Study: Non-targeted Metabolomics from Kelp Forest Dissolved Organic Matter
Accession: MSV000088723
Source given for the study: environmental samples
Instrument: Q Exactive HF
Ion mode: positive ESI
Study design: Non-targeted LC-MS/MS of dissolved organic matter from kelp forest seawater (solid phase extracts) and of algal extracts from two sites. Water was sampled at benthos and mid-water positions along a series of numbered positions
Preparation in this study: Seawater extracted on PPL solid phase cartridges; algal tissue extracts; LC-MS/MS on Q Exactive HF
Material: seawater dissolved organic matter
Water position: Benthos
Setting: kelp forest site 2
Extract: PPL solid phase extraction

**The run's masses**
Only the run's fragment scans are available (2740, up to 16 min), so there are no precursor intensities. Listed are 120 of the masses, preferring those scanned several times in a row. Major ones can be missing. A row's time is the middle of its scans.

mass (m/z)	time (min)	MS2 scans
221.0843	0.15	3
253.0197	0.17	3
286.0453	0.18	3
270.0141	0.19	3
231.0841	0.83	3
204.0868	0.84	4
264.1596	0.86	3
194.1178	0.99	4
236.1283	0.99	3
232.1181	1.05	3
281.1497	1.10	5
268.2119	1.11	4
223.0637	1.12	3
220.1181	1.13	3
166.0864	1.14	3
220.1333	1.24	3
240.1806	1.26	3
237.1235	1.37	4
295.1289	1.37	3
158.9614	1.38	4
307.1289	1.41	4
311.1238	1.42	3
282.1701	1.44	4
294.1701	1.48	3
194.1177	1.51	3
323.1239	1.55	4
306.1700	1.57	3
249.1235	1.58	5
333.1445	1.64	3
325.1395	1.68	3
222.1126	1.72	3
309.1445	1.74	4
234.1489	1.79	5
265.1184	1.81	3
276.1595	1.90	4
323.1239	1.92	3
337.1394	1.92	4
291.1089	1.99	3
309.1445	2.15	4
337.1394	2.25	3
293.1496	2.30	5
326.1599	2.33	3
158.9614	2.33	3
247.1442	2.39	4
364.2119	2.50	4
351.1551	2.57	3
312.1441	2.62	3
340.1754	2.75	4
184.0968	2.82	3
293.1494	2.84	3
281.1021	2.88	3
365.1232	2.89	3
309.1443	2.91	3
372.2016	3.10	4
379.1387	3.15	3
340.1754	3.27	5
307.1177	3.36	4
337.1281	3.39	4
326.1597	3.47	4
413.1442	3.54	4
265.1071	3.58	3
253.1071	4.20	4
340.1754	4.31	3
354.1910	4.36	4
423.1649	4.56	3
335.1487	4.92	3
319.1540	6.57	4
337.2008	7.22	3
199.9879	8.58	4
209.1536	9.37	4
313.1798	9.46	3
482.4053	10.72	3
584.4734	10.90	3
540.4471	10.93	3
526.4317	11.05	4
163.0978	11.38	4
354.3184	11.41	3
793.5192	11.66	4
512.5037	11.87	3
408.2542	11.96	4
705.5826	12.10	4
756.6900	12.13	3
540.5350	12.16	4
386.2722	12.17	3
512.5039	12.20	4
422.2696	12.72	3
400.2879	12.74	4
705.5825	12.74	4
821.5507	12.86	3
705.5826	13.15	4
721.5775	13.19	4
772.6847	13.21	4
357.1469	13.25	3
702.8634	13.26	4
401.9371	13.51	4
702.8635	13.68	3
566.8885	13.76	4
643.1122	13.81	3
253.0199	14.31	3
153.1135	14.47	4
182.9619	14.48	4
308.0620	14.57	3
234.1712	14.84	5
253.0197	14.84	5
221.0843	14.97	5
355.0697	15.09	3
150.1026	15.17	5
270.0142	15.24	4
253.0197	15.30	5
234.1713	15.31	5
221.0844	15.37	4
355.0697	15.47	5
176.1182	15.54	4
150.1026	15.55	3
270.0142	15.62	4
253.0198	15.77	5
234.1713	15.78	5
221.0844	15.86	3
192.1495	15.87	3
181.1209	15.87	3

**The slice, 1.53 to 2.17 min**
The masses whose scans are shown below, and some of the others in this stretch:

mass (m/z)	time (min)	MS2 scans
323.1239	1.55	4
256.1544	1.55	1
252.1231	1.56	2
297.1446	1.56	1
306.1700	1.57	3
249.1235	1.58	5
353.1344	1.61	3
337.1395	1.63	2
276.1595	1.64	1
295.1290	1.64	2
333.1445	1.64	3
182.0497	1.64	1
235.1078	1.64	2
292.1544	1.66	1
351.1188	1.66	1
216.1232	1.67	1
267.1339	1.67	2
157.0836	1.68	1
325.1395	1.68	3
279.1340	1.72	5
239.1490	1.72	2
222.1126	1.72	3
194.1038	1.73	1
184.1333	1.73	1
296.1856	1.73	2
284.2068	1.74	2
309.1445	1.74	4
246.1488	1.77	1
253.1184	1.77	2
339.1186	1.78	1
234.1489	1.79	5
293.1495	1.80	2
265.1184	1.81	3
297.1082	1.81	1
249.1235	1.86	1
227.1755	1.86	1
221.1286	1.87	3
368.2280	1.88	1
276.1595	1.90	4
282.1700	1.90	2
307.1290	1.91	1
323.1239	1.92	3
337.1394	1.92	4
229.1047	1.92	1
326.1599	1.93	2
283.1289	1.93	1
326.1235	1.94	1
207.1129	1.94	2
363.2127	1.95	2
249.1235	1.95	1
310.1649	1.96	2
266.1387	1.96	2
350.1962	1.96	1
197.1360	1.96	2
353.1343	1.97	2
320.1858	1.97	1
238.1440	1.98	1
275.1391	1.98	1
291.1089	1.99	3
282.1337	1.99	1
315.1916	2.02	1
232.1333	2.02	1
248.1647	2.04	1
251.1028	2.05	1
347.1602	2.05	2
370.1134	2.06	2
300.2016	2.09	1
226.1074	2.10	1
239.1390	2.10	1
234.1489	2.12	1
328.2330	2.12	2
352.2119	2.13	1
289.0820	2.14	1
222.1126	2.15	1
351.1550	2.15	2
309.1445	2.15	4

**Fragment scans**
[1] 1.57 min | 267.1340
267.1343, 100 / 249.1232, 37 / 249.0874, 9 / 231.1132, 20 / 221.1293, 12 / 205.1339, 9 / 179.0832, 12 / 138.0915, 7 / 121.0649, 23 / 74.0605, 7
C13H19N2O4+; most likely C13H18N2O4 as [M+H]+. No structure assigned.
Peak assignments:
267.1343 = C13H19N2O4+ precursor
249.1232 = C13H17N2O3+ (loss of H2O)
231.1132 = C13H15N2O2+ (loss of 2 H2O)
221.1293 = C12H17N2O2+ (loss of CH2O2)
205.1339 = C12H17N2O+ (loss of CH2O3)
138.0915 = C8H12NO+
121.0649 = C8H9O+
74.0605 = C3H8NO+
Candidates for C13H18N2O4 [M+H]+, with the chance of each:
NC(=O)CCC(NCCc1ccc(O)cc1)C(=O)O: 0.19
gamma-glutamyltyramine, NC(CCC(=O)NCCc1ccc(O)cc1)C(=O)O: 0.10
H-Thr-Phe-OH, CC(O)C(N)C(=O)NC(Cc1ccccc1)C(=O)O: 0.05
NC(CCC(=O)O)C(=O)NCCc1ccc(O)cc1 (in silico): 0.04
something else: 0.62

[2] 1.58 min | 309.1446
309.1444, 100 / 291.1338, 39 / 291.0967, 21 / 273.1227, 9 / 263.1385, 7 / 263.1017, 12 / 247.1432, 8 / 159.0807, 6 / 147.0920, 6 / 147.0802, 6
The ion is C15H21N2O5+.
Peak assignments:
309.1444 = C15H21N2O5+ precursor
291.1338 = C15H19N2O4+ (loss of H2O)
159.0807 = C11H11O+
147.0920 = C9H11N2+
147.0802 = C10H11O+

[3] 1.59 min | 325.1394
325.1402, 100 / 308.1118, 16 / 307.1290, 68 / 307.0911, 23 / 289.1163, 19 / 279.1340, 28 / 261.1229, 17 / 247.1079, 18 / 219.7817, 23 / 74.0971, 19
The ion is C15H21N2O6+.
Peak assignments:
325.1402 = C15H21N2O6+ precursor
307.1290 = C15H19N2O5+ (loss of H2O)
279.1340 = C14H19N2O4+ (loss of CH2O2)
247.1079 = C13H15N2O3+ (loss of C2H6O3)
74.0971 = C4H12N+

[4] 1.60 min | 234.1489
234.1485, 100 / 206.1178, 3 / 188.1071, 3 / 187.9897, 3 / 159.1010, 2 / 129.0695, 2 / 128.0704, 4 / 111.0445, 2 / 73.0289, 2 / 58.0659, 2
The ion is C14H20NO2+.
Peak assignments:
234.1485 = C14H20NO2+ precursor
206.1178 = C12H16NO2+ (loss of C2H4)
188.1071 = C12H14NO+ (loss of C2H6O)
129.0695 = C10H9+
128.0704 = C6H10NO2+
111.0445 = C6H7O2+
73.0289 = C3H5O2+
58.0659 = C3H8N+

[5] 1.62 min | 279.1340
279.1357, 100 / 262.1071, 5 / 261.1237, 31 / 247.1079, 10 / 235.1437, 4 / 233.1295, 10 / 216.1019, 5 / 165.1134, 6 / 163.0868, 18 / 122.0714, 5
The ion is C14H19N2O4+.
Peak assignments:
279.1357 = C14H19N2O4+ precursor
262.1071 = C14H16NO4+ (loss of NH3)
261.1237 = C14H17N2O3+ (loss of H2O)
247.1079 = C13H15N2O3+ (loss of CH4O)
233.1295 = C13H17N2O2+ (loss of CH2O2)
216.1019 = C13H14NO2+ (loss of CH5NO2)
163.0868 = C9H11N2O+

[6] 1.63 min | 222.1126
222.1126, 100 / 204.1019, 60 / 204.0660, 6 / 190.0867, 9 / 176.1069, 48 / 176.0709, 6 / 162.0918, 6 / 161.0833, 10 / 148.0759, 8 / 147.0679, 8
C12H16NO3+; most likely C12H15NO3 as [M+H]+. No structure assigned.
Peak assignments:
222.1126 = C12H16NO3+ precursor
204.1019 = C12H14NO2+ (loss of H2O)
190.0867 = C11H12NO2+ (loss of CH4O)
176.1069 = C11H14NO+ (loss of CH2O2)
176.0709 = C10H10NO2+ (loss of C2H6O)
162.0918 = C10H12NO+ (loss of C2H4O2)
161.0833 = C10H11NO+•
148.0759 = C9H10NO+ (loss of C3H6O2)
147.0679 = C9H9NO+•

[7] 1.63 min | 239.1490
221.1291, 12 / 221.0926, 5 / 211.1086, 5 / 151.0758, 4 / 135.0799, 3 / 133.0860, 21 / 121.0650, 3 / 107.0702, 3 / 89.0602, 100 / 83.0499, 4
The ion is C10H23O6+. Class: Organooxygen compounds. May be an in-source fragment.
Peak assignments:
151.0758 = C9H11O2+
133.0860 = C6H13O3+
89.0602 = C4H9O2+

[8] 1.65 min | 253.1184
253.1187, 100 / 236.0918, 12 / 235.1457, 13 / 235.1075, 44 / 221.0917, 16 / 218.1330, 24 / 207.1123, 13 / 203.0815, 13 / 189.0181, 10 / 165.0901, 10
The ion is C12H17N2O4+.
Peak assignments:
253.1187 = C12H17N2O4+ precursor
236.0918 = C12H14NO4+ (loss of NH3)
235.1075 = C12H15N2O3+ (loss of H2O)
221.0917 = C11H13N2O3+ (loss of CH4O)
203.0815 = C11H11N2O2+
Candidates for C12H16N2O4 [M+H]+, with the chance of each:
Epoxy-hexobarbital, CN1C(=O)NC(=O)C(C)(C23CCCCC2O3)C1=O: 0.19
CN1C(=O)NC(=O)C(C)(C2=CC(O)CCC2)C1=O: 0.13
3-Hydroxyhexobarbital, CN1C(=O)N(O)C(=O)C(C)(C2=CCCCC2)C1=O: 0.08
3-ethyl-2,5-pyrazinedipropanoic acid, CCc1nc(CCC(=O)O)cnc1CCC(=O)O: 0.04
CCC1(C2=CC(O)CCC2)C(=O)NC(=O)NC1=O: 0.03
something else: 0.53

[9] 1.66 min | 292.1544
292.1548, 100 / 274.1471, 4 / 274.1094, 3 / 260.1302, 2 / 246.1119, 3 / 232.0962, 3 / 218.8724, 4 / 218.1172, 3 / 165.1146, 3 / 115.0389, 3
C16H22NO4+; most likely C16H21NO4 as [M+H]+. No structure assigned.

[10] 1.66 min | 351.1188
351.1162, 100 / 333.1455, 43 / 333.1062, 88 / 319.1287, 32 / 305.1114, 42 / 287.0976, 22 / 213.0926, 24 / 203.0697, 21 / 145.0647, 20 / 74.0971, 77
Tentative composition C16H19N2O7+. This spectrum alone may not be enough to confirm it.

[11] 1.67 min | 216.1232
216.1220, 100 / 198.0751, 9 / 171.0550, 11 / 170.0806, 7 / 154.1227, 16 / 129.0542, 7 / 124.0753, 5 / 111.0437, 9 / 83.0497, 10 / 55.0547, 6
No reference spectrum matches. No formula scored well. Fragments with one fitting formula: 154.1227 C9H16NO+, 83.0497 C5H7O+, 55.0547 C4H7+.

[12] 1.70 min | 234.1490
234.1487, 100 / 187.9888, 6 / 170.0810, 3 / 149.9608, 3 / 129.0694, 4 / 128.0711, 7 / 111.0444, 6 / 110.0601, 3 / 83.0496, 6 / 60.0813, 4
The ion is C14H20NO2+.
Peak assignments:
234.1487 = C14H20NO2+ precursor
129.0694 = C10H9+
128.0711 = C6H10NO2+
111.0444 = C6H7O2+
110.0601 = C6H8NO+
83.0496 = C5H7O+
60.0813 = C3H10N+

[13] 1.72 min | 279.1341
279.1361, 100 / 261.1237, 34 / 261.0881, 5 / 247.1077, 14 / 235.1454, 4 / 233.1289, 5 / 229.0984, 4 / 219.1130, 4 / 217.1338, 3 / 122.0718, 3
Tentative composition C14H19N2O4+.
Peak assignments:
279.1361 = C14H19N2O4+ precursor
261.1237 = C14H17N2O3+ (loss of H2O)
247.1077 = C13H15N2O3+ (loss of CH4O)
235.1454 = C13H19N2O2+ (loss of CO2)
233.1289 = C13H17N2O2+ (loss of CH2O2)
229.0984 = C13H13N2O2+
219.1130 = C12H15N2O2+ (loss of C2H4O2)
217.1338 = C13H17N2O+ (loss of CH2O3)

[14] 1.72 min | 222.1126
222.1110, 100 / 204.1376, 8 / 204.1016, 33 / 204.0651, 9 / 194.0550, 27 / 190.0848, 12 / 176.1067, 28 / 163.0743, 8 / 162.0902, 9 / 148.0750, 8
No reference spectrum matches. No formula scored well. Neutral losses: H2O to 204.1016, CH2O2 to 176.1067.

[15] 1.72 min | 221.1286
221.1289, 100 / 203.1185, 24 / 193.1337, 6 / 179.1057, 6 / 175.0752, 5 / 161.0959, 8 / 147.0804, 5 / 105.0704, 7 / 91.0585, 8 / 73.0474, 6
C12H17N2O2+; most likely C12H16N2O2 as [M+H]+. No structure assigned.
Peak assignments:
221.1289 = C12H17N2O2+ precursor
203.1185 = C12H15N2O+ (loss of H2O)
193.1337 = C11H17N2O+ (loss of CO)
175.0752 = C11H11O2+ (loss of CH6N2)
161.0959 = C11H13O+ (loss of CH4N2O)
147.0804 = C10H11O+ (loss of C2H6N2O)
105.0704 = C8H9+

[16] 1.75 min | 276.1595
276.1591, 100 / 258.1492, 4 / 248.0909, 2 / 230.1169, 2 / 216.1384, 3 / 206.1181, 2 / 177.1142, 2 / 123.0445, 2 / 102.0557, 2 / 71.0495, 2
The ion is C16H22NO3+.
Peak assignments:
276.1591 = C16H22NO3+ precursor
258.1492 = C16H20NO2+ (loss of H2O)
216.1384 = C14H18NO+ (loss of C2H4O2)
206.1181 = C12H16NO2+ (loss of C4H6O)
123.0445 = C7H7O2+
102.0557 = C4H8NO2+
71.0495 = C4H7O+
Candidates for C16H21NO3 [M+H]+, with the chance of each:
Annotine, CC12CC34C5CCCN3CC=CC4(O)C1CC5OC2=O: 0.16
something else: 0.84

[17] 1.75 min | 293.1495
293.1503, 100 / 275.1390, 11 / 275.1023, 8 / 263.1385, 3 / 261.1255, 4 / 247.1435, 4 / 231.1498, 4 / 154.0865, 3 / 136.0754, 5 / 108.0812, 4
The ion is C15H21N2O4+.
Peak assignments:
293.1503 = C15H21N2O4+ precursor
275.1390 = C15H19N2O3+ (loss of H2O)
231.1498 = C14H19N2O+ (loss of CH2O3)
154.0865 = C8H12NO2+
136.0754 = C8H10NO+
108.0812 = C7H10N+

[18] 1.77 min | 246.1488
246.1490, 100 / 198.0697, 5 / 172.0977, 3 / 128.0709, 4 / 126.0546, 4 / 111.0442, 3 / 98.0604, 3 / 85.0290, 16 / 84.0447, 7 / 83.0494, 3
Tentative composition C15H20NO2+.
Peak assignments:
246.1490 = C15H20NO2+ precursor
128.0709 = C6H10NO2+
126.0546 = C6H8NO2+
111.0442 = C6H7O2+
98.0604 = C5H8NO+
85.0290 = C4H5O2+
84.0447 = C4H6NO+
83.0494 = C5H7O+

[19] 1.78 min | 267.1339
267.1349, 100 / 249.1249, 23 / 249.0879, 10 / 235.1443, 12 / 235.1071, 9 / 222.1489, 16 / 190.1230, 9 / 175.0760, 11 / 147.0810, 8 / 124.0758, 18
The ion is C13H19N2O4+.
Peak assignments:
267.1349 = C13H19N2O4+ precursor
249.1249 = C13H17N2O3+ (loss of H2O)
190.1230 = C12H16NO+ (loss of CH3NO3)
175.0760 = C11H11O2+ (loss of C2H8N2O2)
147.0810 = C10H11O+
124.0758 = C7H10NO+

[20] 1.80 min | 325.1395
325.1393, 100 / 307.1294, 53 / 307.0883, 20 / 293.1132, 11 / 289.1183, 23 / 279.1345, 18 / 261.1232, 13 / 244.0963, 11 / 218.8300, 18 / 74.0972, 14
The ion is C15H21N2O6+.
Peak assignments:
325.1393 = C15H21N2O6+ precursor
307.1294 = C15H19N2O5+ (loss of H2O)
293.1132 = C14H17N2O5+ (loss of CH4O)
289.1183 = C15H17N2O4+ (loss of 2 H2O)
279.1345 = C14H19N2O4+ (loss of CH2O2)
261.1232 = C14H17N2O3+ (loss of CH2O2 + H2O)
74.0972 = C4H12N+

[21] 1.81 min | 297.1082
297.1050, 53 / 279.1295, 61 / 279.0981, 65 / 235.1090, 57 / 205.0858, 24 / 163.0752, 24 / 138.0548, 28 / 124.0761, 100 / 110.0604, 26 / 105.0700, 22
C13H17N2O6+; most likely C13H16N2O6 as [M+H]+. No structure assigned.
Peak assignments:
279.0981 = C13H15N2O5+ (loss of H2O)
235.1090 = C12H15N2O3+ (loss of CH2O3)
205.0858 = C12H13O3+ (loss of CH4N2O3)
163.0752 = C10H11O2+
138.0548 = C7H8NO2+
124.0761 = C7H10NO+
110.0604 = C6H8NO+
105.0700 = C8H9+

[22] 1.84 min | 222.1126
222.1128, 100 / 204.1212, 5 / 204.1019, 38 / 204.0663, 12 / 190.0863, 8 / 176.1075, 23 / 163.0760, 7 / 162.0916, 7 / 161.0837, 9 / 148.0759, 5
C12H16NO3+; most likely C12H15NO3 as [M+H]+. No structure assigned.
Peak assignments:
222.1128 = C12H16NO3+ precursor
204.1019 = C12H14NO2+ (loss of H2O)
190.0863 = C11H12NO2+ (loss of CH4O)
176.1075 = C11H14NO+ (loss of CH2O2)
163.0760 = C10H11O2+ (loss of C2H5NO)
162.0916 = C10H12NO+ (loss of C2H4O2)
161.0837 = C10H11NO+•
148.0759 = C9H10NO+ (loss of C3H6O2)

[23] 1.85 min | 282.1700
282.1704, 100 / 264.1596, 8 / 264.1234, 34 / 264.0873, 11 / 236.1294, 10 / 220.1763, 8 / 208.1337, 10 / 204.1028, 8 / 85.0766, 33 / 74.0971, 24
The ion is C15H24NO4+.

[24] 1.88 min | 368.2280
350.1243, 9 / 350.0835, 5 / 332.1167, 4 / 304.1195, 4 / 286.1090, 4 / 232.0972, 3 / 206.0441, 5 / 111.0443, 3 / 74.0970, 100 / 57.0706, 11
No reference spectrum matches. Tentative formulas, best first: C16H34NO8+ 0.48. Fragments with one fitting formula: 74.0970 C4H12N+.

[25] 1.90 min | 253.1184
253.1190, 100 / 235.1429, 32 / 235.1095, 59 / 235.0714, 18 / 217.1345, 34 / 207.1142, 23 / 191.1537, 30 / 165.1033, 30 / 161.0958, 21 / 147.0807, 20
The ion is C12H17N2O4+.
Peak assignments:
253.1190 = C12H17N2O4+ precursor
207.1142 = C11H15N2O2+ (loss of CH2O2)
165.1033 = C9H13N2O+ (loss of C3H4O3)
161.0958 = C11H13O+ (loss of CH4N2O3)
147.0807 = C10H11O+

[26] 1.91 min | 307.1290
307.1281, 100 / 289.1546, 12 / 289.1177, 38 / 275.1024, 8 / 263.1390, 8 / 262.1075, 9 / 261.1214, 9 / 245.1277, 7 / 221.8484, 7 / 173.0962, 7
C15H19N2O5+; most likely C15H18N2O5 as [M+H]+. No structure assigned.
Peak assignments:
307.1281 = C15H19N2O5+ precursor
275.1024 = C14H15N2O4+ (loss of CH4O)
263.1390 = C14H19N2O3+ (loss of CO2)
262.1075 = C14H16NO4+ (loss of CH3NO)
173.0962 = C12H13O+

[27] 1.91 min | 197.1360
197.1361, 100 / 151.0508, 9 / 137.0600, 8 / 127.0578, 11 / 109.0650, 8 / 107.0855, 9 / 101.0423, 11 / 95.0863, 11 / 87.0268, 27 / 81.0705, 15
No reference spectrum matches. No formula scored well. Fragments with one fitting formula: 107.0855 C8H11+, 81.0705 C6H9+.

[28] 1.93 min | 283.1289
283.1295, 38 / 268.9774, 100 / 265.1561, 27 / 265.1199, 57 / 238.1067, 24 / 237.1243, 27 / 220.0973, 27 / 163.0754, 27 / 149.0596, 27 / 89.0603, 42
Tentative composition C13H19N2O5+.
Peak assignments:
283.1295 = C13H19N2O5+ precursor
265.1199 = C13H17N2O4+ (loss of H2O)
237.1243 = C12H17N2O3+ (loss of CH2O2)
220.0973 = C12H14NO3+ (loss of CH5NO2)
163.0754 = C10H11O2+
149.0596 = C9H9O2+
89.0603 = C4H9O2+

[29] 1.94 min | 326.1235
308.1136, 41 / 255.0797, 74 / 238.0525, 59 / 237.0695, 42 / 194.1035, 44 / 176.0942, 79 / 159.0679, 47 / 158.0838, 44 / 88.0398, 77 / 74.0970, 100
Tentatively O=C(O)CCCC(NC(Cc1ccc(O)cc1)C(=O)O)C(=O)O (C15H19NO7, [M+H]+). This scan alone may not settle the call.
Peak assignments:
308.1136 = C15H18NO6+ (loss of H2O)
194.1035 = C7H16NO5+
159.0679 = C10H9NO+•
88.0398 = C3H6NO2+
74.0970 = C4H12N+
Candidates for C15H19NO7 [M+H]+, with the chance of each:
O=C(O)CCCC(NC(Cc1ccc(O)cc1)C(=O)O)C(=O)O: 0.69
something else: 0.31

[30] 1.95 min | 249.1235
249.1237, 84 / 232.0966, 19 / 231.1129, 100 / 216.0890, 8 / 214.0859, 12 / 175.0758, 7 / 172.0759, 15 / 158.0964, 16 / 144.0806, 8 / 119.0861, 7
The ion is C13H17N2O3+.
Peak assignments:
249.1237 = C13H17N2O3+ precursor
232.0966 = C13H14NO3+ (loss of NH3)
231.1129 = C13H15N2O2+ (loss of H2O)
214.0859 = C13H12NO2+ (loss of H2O + NH3)
175.0758 = C11H11O2+ (loss of C2H6N2O)
172.0759 = C11H10NO+ (loss of C2H7NO2)
158.0964 = C11H12N+ (loss of C2H5NO3)
144.0806 = C10H10N+
119.0861 = C9H11+

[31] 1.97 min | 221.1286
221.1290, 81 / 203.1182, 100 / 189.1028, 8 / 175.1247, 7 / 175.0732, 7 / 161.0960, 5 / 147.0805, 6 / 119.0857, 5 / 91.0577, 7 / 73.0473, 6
C12H17N2O2+; most likely C12H16N2O2 as [M+H]+. No structure assigned.
Peak assignments:
221.1290 = C12H17N2O2+ precursor
203.1182 = C12H15N2O+ (loss of H2O)
189.1028 = C11H13N2O+ (loss of CH4O)
161.0960 = C11H13O+ (loss of CH4N2O)
147.0805 = C10H11O+ (loss of C2H6N2O)
119.0857 = C9H11+

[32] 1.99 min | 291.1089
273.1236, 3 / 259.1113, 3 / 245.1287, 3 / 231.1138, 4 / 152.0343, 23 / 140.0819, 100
Tentative composition C13H15N4O4+.
Peak assignments:
152.0343 = C7H6NO3+
140.0819 = C6H10N3O+

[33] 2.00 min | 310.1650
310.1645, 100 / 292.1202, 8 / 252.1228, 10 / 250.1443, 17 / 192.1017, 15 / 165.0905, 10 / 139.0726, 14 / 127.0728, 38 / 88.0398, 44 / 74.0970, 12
The ion is C16H24NO5+.
Peak assignments:
310.1645 = C16H24NO5+ precursor
252.1228 = C13H18NO4+ (loss of C3H6O)
250.1443 = C14H20NO3+ (loss of C2H4O2)
192.1017 = C11H14NO2+
165.0905 = C10H13O2+
88.0398 = C3H6NO2+
74.0970 = C4H12N+

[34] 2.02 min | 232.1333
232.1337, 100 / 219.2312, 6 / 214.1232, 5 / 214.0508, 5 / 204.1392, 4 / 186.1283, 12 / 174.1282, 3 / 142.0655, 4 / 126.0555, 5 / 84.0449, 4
The ion is C14H18NO2+.
Peak assignments:
232.1337 = C14H18NO2+ precursor
214.1232 = C14H16NO+ (loss of H2O)
204.1392 = C13H18NO+ (loss of CO)
186.1283 = C13H16N+ (loss of CH2O2)
174.1282 = C12H16N+ (loss of C2H2O2)
142.0655 = C10H8N+ (loss of C4H10O2)
126.0555 = C6H8NO2+
84.0449 = C4H6NO+

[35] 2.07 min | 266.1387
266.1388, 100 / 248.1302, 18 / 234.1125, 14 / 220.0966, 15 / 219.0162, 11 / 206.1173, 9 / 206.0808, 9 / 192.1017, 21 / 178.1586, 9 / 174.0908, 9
The ion is C14H20NO4+.
Peak assignments:
266.1388 = C14H20NO4+ precursor
234.1125 = C13H16NO3+ (loss of CH4O)
220.0966 = C12H14NO3+ (loss of C2H6O)
206.1173 = C12H16NO2+ (loss of C2H4O2)
206.0808 = C11H12NO3+ (loss of C3H8O)
192.1017 = C11H14NO2+ (loss of C3H6O2)
178.1586 = C12H20N+ (loss of C2O4)
174.0908 = C11H12NO+ (loss of C3H8O3)

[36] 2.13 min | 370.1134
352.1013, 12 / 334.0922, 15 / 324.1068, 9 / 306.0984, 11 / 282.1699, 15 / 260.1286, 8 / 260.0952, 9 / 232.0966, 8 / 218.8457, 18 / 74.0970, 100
Tentative composition C16H20NO9+.
Peak assignments:
334.0922 = C16H16NO7+ (loss of 2 H2O)
306.0984 = C15H16NO6+ (loss of CH2O2 + H2O)
232.0966 = C13H14NO3+
74.0970 = C4H12N+

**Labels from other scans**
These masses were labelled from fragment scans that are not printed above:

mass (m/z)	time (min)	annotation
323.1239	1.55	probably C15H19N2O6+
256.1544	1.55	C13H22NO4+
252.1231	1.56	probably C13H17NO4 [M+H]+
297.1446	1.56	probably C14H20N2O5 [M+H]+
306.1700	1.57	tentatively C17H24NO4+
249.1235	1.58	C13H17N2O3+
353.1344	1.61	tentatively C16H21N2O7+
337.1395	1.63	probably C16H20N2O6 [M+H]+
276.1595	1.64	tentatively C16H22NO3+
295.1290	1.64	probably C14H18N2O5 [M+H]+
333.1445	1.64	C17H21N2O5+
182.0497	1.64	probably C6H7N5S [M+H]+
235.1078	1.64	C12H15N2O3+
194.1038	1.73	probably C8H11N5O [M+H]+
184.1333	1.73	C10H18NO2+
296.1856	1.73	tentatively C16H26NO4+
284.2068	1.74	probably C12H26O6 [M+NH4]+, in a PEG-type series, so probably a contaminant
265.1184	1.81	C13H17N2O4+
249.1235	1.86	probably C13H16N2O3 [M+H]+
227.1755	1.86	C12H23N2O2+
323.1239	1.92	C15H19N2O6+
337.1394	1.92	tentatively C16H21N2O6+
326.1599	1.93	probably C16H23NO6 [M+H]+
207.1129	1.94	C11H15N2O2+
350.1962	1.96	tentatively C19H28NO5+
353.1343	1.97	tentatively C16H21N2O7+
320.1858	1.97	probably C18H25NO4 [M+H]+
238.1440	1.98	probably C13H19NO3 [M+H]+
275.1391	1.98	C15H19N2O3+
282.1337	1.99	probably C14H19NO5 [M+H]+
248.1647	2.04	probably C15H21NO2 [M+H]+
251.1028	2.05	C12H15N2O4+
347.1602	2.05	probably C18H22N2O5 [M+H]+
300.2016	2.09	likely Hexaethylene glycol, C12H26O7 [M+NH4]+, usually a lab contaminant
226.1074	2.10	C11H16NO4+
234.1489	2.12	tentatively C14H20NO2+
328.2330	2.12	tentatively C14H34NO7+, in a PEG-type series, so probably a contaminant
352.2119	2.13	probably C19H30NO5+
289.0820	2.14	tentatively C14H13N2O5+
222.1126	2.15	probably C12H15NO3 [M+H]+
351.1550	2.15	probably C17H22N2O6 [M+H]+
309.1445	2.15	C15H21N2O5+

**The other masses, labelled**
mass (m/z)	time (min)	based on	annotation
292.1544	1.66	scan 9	probably C16H21NO4 [M+H]+
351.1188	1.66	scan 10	tentatively C16H19N2O7+
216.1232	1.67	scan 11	no label
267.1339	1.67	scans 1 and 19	probably C13H18N2O4 [M+H]+
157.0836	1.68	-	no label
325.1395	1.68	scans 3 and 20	C15H21N2O6+
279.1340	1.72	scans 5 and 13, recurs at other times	C14H19N2O4+ (perhaps background, or a peak's tail)
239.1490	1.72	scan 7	C10H23O6+
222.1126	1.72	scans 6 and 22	probably C12H15NO3 [M+H]+
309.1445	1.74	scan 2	C15H21N2O5+
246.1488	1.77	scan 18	tentatively C15H20NO2+
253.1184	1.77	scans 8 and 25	C12H17N2O4+
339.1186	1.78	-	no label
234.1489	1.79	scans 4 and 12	C14H20NO2+
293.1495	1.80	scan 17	C15H21N2O4+
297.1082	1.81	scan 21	probably C13H16N2O6 [M+H]+
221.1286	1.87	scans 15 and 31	probably C12H16N2O2 [M+H]+
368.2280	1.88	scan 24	no label
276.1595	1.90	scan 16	C16H22NO3+
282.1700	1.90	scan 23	probably C15H24NO4+
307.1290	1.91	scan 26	probably C15H18N2O5 [M+H]+
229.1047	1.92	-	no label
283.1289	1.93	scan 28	tentatively C13H19N2O5+
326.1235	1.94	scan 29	tentatively O=C(O)CCCC(NC(Cc1ccc(O)cc1)C(=O)O)C(=O)O, C15H19NO7 [M+H]+
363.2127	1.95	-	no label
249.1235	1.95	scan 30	C13H17N2O3+
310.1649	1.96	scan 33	C16H24NO5+
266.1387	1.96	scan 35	C14H20NO4+
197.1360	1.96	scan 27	no label
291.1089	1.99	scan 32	tentatively C13H15N4O4+
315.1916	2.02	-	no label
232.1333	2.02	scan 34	C14H18NO2+
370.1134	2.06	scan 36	tentatively C16H20NO9+
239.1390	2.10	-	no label